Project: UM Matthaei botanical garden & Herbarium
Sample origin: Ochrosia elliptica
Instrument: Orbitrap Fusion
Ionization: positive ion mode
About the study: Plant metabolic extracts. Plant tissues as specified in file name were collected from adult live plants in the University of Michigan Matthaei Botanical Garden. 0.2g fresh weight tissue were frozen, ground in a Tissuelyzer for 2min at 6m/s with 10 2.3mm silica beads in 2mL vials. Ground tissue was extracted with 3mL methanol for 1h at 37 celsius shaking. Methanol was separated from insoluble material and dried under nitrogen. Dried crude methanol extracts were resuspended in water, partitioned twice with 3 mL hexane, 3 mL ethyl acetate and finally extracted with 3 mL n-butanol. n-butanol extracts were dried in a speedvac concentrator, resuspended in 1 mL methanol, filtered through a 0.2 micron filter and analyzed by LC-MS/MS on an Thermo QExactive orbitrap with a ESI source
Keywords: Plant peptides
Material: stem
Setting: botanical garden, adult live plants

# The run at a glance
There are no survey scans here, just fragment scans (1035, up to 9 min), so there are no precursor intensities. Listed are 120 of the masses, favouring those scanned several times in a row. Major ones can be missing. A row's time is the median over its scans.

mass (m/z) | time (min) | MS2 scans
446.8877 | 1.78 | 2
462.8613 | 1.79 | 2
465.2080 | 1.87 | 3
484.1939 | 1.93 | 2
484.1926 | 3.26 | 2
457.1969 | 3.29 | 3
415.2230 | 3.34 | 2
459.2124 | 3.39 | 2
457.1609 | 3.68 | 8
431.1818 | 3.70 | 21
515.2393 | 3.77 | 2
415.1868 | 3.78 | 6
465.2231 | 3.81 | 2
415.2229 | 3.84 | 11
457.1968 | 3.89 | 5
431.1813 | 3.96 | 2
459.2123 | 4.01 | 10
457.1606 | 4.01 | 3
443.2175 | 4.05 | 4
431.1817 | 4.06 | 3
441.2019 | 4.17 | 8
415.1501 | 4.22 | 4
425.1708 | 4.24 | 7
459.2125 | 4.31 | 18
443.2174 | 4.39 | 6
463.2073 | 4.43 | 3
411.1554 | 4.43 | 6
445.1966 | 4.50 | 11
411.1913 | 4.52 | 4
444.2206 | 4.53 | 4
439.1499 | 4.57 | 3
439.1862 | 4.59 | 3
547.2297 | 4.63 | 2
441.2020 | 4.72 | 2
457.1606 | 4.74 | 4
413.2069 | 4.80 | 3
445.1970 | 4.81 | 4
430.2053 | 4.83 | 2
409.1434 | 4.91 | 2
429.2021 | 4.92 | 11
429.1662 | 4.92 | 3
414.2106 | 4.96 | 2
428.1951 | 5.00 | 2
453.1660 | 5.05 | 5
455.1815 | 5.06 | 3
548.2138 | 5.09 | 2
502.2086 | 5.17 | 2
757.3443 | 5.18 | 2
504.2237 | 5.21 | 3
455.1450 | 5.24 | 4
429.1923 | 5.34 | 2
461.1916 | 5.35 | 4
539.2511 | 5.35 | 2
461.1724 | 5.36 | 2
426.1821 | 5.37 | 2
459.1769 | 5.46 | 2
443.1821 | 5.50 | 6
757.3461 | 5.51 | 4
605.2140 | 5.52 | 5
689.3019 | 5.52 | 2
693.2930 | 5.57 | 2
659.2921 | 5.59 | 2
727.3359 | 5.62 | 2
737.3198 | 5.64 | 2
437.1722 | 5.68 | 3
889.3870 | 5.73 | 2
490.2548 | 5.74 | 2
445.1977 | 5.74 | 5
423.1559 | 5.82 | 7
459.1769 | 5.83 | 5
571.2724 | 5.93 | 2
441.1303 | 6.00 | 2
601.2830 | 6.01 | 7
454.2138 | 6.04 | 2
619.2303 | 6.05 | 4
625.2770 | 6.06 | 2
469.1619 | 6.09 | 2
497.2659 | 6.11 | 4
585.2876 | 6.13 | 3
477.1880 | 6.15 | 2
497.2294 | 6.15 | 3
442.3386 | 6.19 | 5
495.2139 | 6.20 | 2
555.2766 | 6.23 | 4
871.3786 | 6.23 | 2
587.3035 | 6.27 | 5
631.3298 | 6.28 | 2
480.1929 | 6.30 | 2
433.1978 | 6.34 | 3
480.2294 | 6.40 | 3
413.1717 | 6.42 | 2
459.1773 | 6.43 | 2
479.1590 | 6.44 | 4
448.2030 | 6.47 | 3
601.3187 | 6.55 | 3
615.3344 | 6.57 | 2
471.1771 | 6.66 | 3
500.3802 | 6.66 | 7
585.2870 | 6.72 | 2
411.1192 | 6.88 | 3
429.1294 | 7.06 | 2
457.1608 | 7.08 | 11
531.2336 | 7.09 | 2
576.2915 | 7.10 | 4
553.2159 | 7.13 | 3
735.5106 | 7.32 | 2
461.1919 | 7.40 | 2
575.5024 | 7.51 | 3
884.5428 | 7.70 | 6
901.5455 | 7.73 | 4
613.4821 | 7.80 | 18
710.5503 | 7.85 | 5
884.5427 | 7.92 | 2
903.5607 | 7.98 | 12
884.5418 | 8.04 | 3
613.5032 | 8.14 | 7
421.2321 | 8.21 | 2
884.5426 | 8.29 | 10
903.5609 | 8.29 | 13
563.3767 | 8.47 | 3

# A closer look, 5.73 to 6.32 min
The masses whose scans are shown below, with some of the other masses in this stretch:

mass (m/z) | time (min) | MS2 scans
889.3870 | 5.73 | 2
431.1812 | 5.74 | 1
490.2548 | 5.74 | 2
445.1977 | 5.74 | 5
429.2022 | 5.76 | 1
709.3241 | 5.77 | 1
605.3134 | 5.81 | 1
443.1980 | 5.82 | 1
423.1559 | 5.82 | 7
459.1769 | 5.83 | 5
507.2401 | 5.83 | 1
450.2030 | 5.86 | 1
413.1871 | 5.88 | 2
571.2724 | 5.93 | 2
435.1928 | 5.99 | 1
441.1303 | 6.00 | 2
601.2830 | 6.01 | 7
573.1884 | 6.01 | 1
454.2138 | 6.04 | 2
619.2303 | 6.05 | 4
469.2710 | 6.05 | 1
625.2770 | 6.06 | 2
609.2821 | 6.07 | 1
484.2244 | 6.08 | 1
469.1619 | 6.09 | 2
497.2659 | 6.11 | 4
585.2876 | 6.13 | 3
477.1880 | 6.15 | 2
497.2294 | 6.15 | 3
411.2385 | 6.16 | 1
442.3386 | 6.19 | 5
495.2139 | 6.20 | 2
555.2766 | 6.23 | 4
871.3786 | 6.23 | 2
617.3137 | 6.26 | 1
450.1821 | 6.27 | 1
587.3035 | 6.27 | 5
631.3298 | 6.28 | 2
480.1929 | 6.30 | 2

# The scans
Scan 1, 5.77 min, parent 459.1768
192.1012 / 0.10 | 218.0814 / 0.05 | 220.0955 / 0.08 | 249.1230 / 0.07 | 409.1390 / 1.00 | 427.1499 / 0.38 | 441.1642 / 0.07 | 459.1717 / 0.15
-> Precursor loses CH4O to 427.1499. Fragment formulas: 441.1642 C23H25N2O7+, 427.1499 C22H23N2O7+, 409.1390 C22H21N2O6+, 249.1230 C13H17N2O3+, 218.0814 C12H12NO3+, 192.1012 C11H14NO2+. Likely formula C23H26N2O8 ([M+H]+, ion C23H27N2O8+). Estimated probability 0.83.

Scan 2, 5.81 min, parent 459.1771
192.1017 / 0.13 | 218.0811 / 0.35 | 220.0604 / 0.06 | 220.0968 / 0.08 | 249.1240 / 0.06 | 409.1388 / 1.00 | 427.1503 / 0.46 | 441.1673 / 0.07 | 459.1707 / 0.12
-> Precursor loses CH4O to 427.1503. Assigned ions: 427.1503 C22H23N2O7+, 409.1388 C22H21N2O6+. Likely formula C23H26N2O8 ([M+H]+, ion C23H27N2O8+). Estimated probability 0.83.

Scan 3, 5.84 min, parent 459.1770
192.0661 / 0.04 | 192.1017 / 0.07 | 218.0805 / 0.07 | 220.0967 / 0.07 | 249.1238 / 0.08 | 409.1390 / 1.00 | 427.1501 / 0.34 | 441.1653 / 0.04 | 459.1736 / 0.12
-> Precursor loses CH4O to 427.1501. Assigned ions: 427.1501 C22H23N2O7+, 409.1390 C22H21N2O6+, 249.1238 C13H17N2O3+, 220.0967 C12H14NO3+. Likely formula C23H26N2O8 ([M+H]+, ion C23H27N2O8+). Estimated probability 0.83.

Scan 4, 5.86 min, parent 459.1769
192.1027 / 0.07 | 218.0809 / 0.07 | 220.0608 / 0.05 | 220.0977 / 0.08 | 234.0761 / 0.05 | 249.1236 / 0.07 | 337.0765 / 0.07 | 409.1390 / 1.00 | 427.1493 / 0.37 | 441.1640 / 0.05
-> Fragment formulas: 427.1493 C22H23N2O7+, 409.1390 C22H21N2O6+, 220.0977 C12H14NO3+, 218.0809 C12H12NO3+. Likely formula C23H26N2O8 ([M+H]+, ion C23H27N2O8+). Estimated probability 0.83.

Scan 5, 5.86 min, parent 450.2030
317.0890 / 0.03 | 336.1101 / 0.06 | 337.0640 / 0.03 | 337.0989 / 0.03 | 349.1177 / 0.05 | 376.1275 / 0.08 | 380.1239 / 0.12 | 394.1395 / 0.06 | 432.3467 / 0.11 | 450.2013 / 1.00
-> Precursor loses C4H8 to 394.1395.

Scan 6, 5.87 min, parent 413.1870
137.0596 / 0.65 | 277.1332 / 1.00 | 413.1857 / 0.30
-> Tentative formulas, best first: C23H26FN2O4+, score 0.26; C26H25N2O3+, score 0.10.

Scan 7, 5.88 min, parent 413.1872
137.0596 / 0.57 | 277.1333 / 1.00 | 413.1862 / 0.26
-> Tentative formulas, best first: C23H26FN2O4+, score 0.15; C26H25N2O3+, score 0.11.

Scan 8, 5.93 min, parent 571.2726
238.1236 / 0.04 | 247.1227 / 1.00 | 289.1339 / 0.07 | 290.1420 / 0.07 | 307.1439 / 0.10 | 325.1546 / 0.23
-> Best ion formula, uncertain: C28H43O12+. Another ion of the same compound would help confirm this. Much of the strong signal is not assigned to this ion.

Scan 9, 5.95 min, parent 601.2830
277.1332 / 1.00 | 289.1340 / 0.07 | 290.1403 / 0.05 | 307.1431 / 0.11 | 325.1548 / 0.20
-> Ion formula C27H46NaO13+; adduct and structure open. A better scan would help confirm this. Much of the strong signal is not assigned to this ion.

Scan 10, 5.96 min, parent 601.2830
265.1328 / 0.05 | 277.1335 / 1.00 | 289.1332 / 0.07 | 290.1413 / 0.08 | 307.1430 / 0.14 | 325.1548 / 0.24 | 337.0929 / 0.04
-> Ion formula C27H46NaO13+; adduct and structure open. A better scan would help confirm this. Much of the strong signal is not assigned to this ion.

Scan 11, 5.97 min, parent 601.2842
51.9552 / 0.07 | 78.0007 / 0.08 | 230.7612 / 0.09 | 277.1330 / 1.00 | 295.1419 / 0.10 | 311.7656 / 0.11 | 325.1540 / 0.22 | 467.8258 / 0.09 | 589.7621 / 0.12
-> Best ion formula, uncertain: C27H46NaO13+. A better scan would help confirm this.

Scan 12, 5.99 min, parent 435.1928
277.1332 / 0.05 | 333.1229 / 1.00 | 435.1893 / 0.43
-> Tentative formulas, best first: C25H27N2O5+, score 0.14.

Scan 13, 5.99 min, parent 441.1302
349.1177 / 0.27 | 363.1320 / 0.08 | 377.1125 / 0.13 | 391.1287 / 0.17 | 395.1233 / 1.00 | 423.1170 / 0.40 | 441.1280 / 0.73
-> Tentative formulas, best first: C22H21N2O8+, score 0.84. If right, neutral C22H20N2O8, [M+H]+. Under C22H21N2O8+: fragments: 423.1170 C22H19N2O7+, 395.1233 C21H19N2O6+, 377.1125 C21H17N2O5+, 349.1177 C20H17N2O4+.

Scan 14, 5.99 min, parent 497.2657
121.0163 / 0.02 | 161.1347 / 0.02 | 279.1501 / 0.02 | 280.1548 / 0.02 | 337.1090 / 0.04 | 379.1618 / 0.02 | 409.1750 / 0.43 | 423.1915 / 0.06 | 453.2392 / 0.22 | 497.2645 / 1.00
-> Tentative formulas, best first: C28H37N2O6+, score 0.22.

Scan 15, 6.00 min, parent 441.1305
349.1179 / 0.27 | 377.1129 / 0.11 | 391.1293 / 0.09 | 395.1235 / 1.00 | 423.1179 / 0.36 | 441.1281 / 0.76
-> Tentative formulas, best first: C22H21N2O8+, score 0.70. If right, neutral C22H20N2O8, [M+H]+. Under C22H21N2O8+: fragment formulas: 423.1179 C22H19N2O7+, 395.1235 C21H19N2O6+, 377.1129 C21H17N2O5+, 349.1179 C20H17N2O4+.

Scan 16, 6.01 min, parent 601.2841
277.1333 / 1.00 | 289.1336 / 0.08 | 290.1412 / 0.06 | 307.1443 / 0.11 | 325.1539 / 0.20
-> Best ion formula, uncertain: C27H46NaO13+. A better scan would help confirm this. Much of the strong signal is not assigned to this ion.

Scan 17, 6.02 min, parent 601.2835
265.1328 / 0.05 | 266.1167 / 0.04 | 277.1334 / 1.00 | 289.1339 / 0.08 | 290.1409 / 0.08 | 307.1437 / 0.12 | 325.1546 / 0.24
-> Best ion formula, uncertain: C27H46NaO13+. A better scan would help confirm this. Much of the strong signal is not assigned to this ion.

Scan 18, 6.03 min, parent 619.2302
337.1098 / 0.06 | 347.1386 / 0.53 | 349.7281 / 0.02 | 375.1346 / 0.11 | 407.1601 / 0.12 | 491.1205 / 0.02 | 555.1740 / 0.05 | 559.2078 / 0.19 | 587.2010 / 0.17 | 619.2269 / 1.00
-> Assigned product ions: 587.2010 C32H31N2O9+, 559.2078 C31H31N2O8+, 407.1601 C23H23N2O5+, 347.1386 C21H19N2O3+. Likely formula C33H34N2O10 ([M+H]+, ion C33H35N2O10+). Estimated probability 0.94.

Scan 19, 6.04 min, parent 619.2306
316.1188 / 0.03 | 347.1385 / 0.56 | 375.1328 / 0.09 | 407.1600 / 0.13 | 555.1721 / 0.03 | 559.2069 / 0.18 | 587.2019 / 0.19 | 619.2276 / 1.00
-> Likely formula C33H34N2O10 ([M+H]+, ion C33H35N2O10+). Estimated probability 0.95.

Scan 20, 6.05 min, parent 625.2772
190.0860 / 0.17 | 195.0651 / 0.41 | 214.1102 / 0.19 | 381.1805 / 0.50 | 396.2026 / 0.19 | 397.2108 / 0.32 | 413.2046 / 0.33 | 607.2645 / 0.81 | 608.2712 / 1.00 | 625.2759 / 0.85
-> Fragments: 607.2645 C33H39N2O9+, 397.2108 C23H29N2O4+, 381.1805 C22H25N2O4+, 195.0651 C10H11O4+. [M+H]+ of C33H40N2O10; a weak lead is COC(=O)C1C2CC3c4[nH]c5cc(OC)ccc5c4CC[N+]3([O-])CC2CC(OC(=O)c2cc(OC)c(OC)c(OC)c2)C1OC or something close to it. Estimated probability 0.52.
Structure candidates for C33H40N2O10 [M+H]+, most likely first:
  36% COC(=O)C1C2CC3c4[nH]c5cc(OC)ccc5c4CC[N+]3([O-])CC2CC(OC(=O)c2cc(OC)c(OC)c(OC)c2)C1OC
  64% not listed

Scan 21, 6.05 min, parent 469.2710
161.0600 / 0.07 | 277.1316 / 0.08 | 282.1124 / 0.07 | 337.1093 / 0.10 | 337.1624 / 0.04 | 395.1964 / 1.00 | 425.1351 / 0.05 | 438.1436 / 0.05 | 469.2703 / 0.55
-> Likely formula C27H36N2O5 ([M+H]+, ion C27H37N2O5+). A better scan would help confirm this. Estimated probability 0.72.

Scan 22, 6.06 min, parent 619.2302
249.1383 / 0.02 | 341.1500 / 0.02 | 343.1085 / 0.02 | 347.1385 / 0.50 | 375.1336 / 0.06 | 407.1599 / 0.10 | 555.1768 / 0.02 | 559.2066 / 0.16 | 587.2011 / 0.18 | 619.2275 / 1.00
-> Assigned ions: 587.2011 C32H31N2O9+, 559.2066 C31H31N2O8+, 347.1385 C21H19N2O3+. Likely formula C33H34N2O10 ([M+H]+, ion C33H35N2O10+). Estimated probability 0.95.

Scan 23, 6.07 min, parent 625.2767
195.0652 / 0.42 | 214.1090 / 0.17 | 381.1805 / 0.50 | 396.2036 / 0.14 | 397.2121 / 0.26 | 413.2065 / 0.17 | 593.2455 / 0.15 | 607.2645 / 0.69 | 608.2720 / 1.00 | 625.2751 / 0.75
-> Assigned ions: 607.2645 C33H39N2O9+, 381.1805 C22H25N2O4+. [M+H]+ of C33H40N2O10; a weak lead is COC(=O)C1C2CC3c4[nH]c5cc(OC)ccc5c4CC[N+]3([O-])CC2CC(OC(=O)c2cc(OC)c(OC)c(OC)c2)C1OC or something close to it. Estimated probability 0.52.
Structure candidates for C33H40N2O10 [M+H]+, most likely first:
  36% COC(=O)C1C2CC3c4[nH]c5cc(OC)ccc5c4CC[N+]3([O-])CC2CC(OC(=O)c2cc(OC)c(OC)c(OC)c2)C1OC
  64% not listed

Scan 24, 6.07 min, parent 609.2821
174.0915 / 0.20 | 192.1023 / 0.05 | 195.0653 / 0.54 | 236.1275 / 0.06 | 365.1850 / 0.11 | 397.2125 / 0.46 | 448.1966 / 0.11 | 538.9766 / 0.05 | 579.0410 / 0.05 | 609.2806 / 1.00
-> Assigned product ions: 397.2125 C23H29N2O4+, 195.0653 C10H11O4+, 174.0915 C11H12NO+. Level 2: Reserpine | C33H40N2O9 | [M+H]+ | COC(=O)C1C2CC3c4[nH]c5cc(OC)ccc5c4CCN3CC2CC(OC(=O)c2cc(OC)c(OC)c(OC)c2)C1OC. Class: Yohimbine alkaloids.

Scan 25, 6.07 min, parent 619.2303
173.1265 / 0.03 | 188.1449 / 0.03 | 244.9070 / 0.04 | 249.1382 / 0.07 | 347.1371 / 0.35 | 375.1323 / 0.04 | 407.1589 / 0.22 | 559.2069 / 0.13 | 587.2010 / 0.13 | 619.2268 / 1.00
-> Assigned ions: 587.2010 C32H31N2O9+, 559.2069 C31H31N2O8+, 407.1589 C23H23N2O5+, 249.1382 C17H17N2+. Likely formula C33H34N2O10 ([M+H]+, ion C33H35N2O10+). Estimated probability 0.93.

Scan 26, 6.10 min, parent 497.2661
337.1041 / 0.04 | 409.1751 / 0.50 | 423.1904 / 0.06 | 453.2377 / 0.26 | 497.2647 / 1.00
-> Tentative formulas, best first: C28H37N2O6+, score 0.09.

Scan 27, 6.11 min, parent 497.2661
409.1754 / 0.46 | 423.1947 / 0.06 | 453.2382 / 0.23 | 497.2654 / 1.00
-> Tentative formulas, best first: C28H37N2O6+, score 0.12.

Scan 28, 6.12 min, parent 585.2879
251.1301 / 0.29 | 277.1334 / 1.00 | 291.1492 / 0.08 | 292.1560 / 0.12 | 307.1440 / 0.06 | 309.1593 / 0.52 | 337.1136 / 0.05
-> Ion formula C27H46NaO12+; adduct and structure open. A better scan would help confirm this. Much of the strong signal is not assigned to this ion.

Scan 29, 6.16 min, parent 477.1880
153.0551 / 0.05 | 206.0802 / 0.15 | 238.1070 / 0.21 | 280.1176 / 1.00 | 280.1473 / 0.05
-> Tentative formulas, best first: C24H33N2O4S2+, score 0.13.

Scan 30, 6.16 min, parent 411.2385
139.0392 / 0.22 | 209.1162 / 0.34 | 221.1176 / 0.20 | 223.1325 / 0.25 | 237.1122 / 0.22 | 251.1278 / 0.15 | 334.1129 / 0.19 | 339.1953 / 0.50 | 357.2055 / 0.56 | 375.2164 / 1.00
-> Precursor loses 2 H2O to 375.2164. Assigned ions: 375.2164 C22H31O5+, 357.2055 C22H29O4+, 339.1953 C22H27O3+, 223.1325 C13H19O3+. Likely formula C22H34O7 ([M+H]+, ion C22H35O7+). Estimated probability 0.74.

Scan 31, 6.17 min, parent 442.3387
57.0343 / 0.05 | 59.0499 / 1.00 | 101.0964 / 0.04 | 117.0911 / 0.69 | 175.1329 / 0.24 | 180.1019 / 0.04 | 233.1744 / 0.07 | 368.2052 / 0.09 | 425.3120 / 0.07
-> Fragments: 233.1744 C12H25O4+, 175.1329 C9H19O3+, 117.0911 C6H13O2+, 59.0499 C3H7O+. Likely PPG (7), CC(O)COC(C)COC(C)COC(C)COC(C)COC(C)COC(C)CO (C21H44O8, [M+NH4]+). Estimated probability 0.85. Likely class: Organooxygen compounds.
Structure candidates for C21H44O8 [M+NH4]+, most likely first:
  85% PPG (7), CC(O)COC(C)COC(C)COC(C)COC(C)COC(C)COC(C)CO
  3% CC(O)COCC(C)OCC(C)OCC(C)OCC(C)OCC(C)OCC(C)O
  12% not listed

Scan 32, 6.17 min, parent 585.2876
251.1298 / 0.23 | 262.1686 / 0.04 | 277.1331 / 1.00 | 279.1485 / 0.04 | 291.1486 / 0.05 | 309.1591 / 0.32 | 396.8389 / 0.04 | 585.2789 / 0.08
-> Ion formula C27H46NaO12+; adduct and structure open. A better scan would help confirm this. Much of the strong signal is not assigned to this ion.

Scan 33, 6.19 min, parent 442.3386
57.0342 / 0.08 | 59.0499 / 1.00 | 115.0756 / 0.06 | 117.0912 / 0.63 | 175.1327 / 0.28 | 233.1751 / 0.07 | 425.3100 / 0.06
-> Assigned product ions: 175.1327 C9H19O3+, 117.0912 C6H13O2+, 59.0499 C3H7O+, 57.0342 C3H5O+. Likely PPG (7), CC(O)COC(C)COC(C)COC(C)COC(C)COC(C)COC(C)CO (C21H44O8, [M+NH4]+). Estimated probability 0.86. Likely class: Organooxygen compounds.
Structure candidates for C21H44O8 [M+NH4]+, most likely first:
  86% PPG (7), CC(O)COC(C)COC(C)COC(C)COC(C)COC(C)COC(C)CO
  3% CC(O)COCC(C)OCC(C)OCC(C)OCC(C)OCC(C)OCC(C)O
  11% not listed

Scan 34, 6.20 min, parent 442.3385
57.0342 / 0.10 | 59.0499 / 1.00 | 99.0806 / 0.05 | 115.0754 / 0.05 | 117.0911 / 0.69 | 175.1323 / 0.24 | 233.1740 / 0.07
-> Peaks explained: 233.1740 C12H25O4+, 175.1323 C9H19O3+, 117.0911 C6H13O2+, 115.0754 C6H11O2+, 59.0499 C3H7O+, 57.0342 C3H5O+. Likely PPG (7), CC(O)COC(C)COC(C)COC(C)COC(C)COC(C)COC(C)CO (C21H44O8, [M+NH4]+). Estimated probability 0.86. Likely class: Organooxygen compounds.
Structure candidates for C21H44O8 [M+NH4]+, most likely first:
  86% PPG (7), CC(O)COC(C)COC(C)COC(C)COC(C)COC(C)COC(C)CO
  3% CC(O)COCC(C)OCC(C)OCC(C)OCC(C)OCC(C)OCC(C)O
  11% not listed

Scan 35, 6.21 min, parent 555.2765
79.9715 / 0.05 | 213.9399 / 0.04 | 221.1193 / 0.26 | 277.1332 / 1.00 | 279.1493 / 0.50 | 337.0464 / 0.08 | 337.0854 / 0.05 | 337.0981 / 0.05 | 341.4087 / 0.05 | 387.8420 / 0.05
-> Best ion formula, uncertain: C26H44NaO11+. A better scan would help confirm this. Much of the strong signal is not assigned to this ion.

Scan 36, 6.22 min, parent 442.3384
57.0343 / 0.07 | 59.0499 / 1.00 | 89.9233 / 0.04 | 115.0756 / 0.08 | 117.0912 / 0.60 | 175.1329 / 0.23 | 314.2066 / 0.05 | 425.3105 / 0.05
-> Fragment formulas: 175.1329 C9H19O3+, 117.0912 C6H13O2+, 115.0756 C6H11O2+, 59.0499 C3H7O+. Likely PPG (7), CC(O)COC(C)COC(C)COC(C)COC(C)COC(C)COC(C)CO (C21H44O8, [M+NH4]+). Estimated probability 0.86.
Structure candidates for C21H44O8 [M+NH4]+, most likely first:
  86% PPG (7), CC(O)COC(C)COC(C)COC(C)COC(C)COC(C)COC(C)CO
  3% CC(O)COCC(C)OCC(C)OCC(C)OCC(C)OCC(C)OCC(C)O
  11% not listed

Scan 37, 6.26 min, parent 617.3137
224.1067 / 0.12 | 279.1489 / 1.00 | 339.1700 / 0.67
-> Tentative formulas, best first: C25H49N2O15+, score 0.12.

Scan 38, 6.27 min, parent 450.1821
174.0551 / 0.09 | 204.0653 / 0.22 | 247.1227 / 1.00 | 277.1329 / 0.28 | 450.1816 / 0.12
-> Tentative formulas, best first: C28H24N3O3+, score 0.08.

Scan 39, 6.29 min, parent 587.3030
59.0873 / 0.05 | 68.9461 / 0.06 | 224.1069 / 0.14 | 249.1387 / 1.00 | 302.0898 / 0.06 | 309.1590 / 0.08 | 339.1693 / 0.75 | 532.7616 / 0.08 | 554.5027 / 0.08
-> Best ion formula, uncertain: C29H47O12+. Another ion of the same compound would help confirm this. Much of the strong signal is not assigned to this ion.

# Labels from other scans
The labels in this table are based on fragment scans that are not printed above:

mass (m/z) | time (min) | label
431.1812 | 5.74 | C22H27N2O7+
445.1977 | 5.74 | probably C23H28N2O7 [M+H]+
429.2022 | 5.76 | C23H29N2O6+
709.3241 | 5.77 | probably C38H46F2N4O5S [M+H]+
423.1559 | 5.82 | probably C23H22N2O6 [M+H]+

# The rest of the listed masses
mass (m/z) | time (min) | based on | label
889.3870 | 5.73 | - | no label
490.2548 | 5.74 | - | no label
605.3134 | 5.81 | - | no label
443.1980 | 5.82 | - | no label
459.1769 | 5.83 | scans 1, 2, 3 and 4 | probably C23H26N2O8 [M+H]+
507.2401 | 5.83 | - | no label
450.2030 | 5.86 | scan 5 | no label
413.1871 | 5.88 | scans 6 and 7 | no label
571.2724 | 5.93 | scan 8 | tentatively C28H43O12+ (the spectrum may be mixed)
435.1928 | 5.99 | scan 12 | no label
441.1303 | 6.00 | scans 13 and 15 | no label
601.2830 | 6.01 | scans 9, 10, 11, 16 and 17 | probably C27H46NaO13+ (the spectrum may be mixed)
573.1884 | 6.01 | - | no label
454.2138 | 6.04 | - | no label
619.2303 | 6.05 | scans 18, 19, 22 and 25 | probably C33H34N2O10 [M+H]+
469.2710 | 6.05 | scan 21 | probably C27H36N2O5 [M+H]+
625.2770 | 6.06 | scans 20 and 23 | tentatively COC(=O)C1C2CC3c4[nH]c5cc(OC)ccc5c4CC[N+]3([O-])CC2CC(OC(=O)c2cc(OC)c(OC)c(OC)c2)C1OC or an isomer, C33H40N2O10 [M+H]+
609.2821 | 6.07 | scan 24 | putatively Reserpine, C33H40N2O9 [M+H]+, often an added standard
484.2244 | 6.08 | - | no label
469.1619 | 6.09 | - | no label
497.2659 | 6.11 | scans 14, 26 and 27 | no label
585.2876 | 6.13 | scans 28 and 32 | probably C27H46NaO12+ (the spectrum may be mixed)
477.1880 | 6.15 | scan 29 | no label
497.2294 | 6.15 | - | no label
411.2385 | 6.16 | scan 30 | probably C22H34O7 [M+H]+
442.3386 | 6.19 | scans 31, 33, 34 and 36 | likely PPG (7), C21H44O8 [M+NH4]+, usually a lab contaminant
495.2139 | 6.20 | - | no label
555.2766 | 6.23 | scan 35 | tentatively C26H44NaO11+ (the spectrum may be mixed)
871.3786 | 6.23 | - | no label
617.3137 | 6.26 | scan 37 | no label
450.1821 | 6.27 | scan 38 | no label
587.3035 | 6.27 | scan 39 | tentatively C29H47O12+ (the spectrum may be mixed)
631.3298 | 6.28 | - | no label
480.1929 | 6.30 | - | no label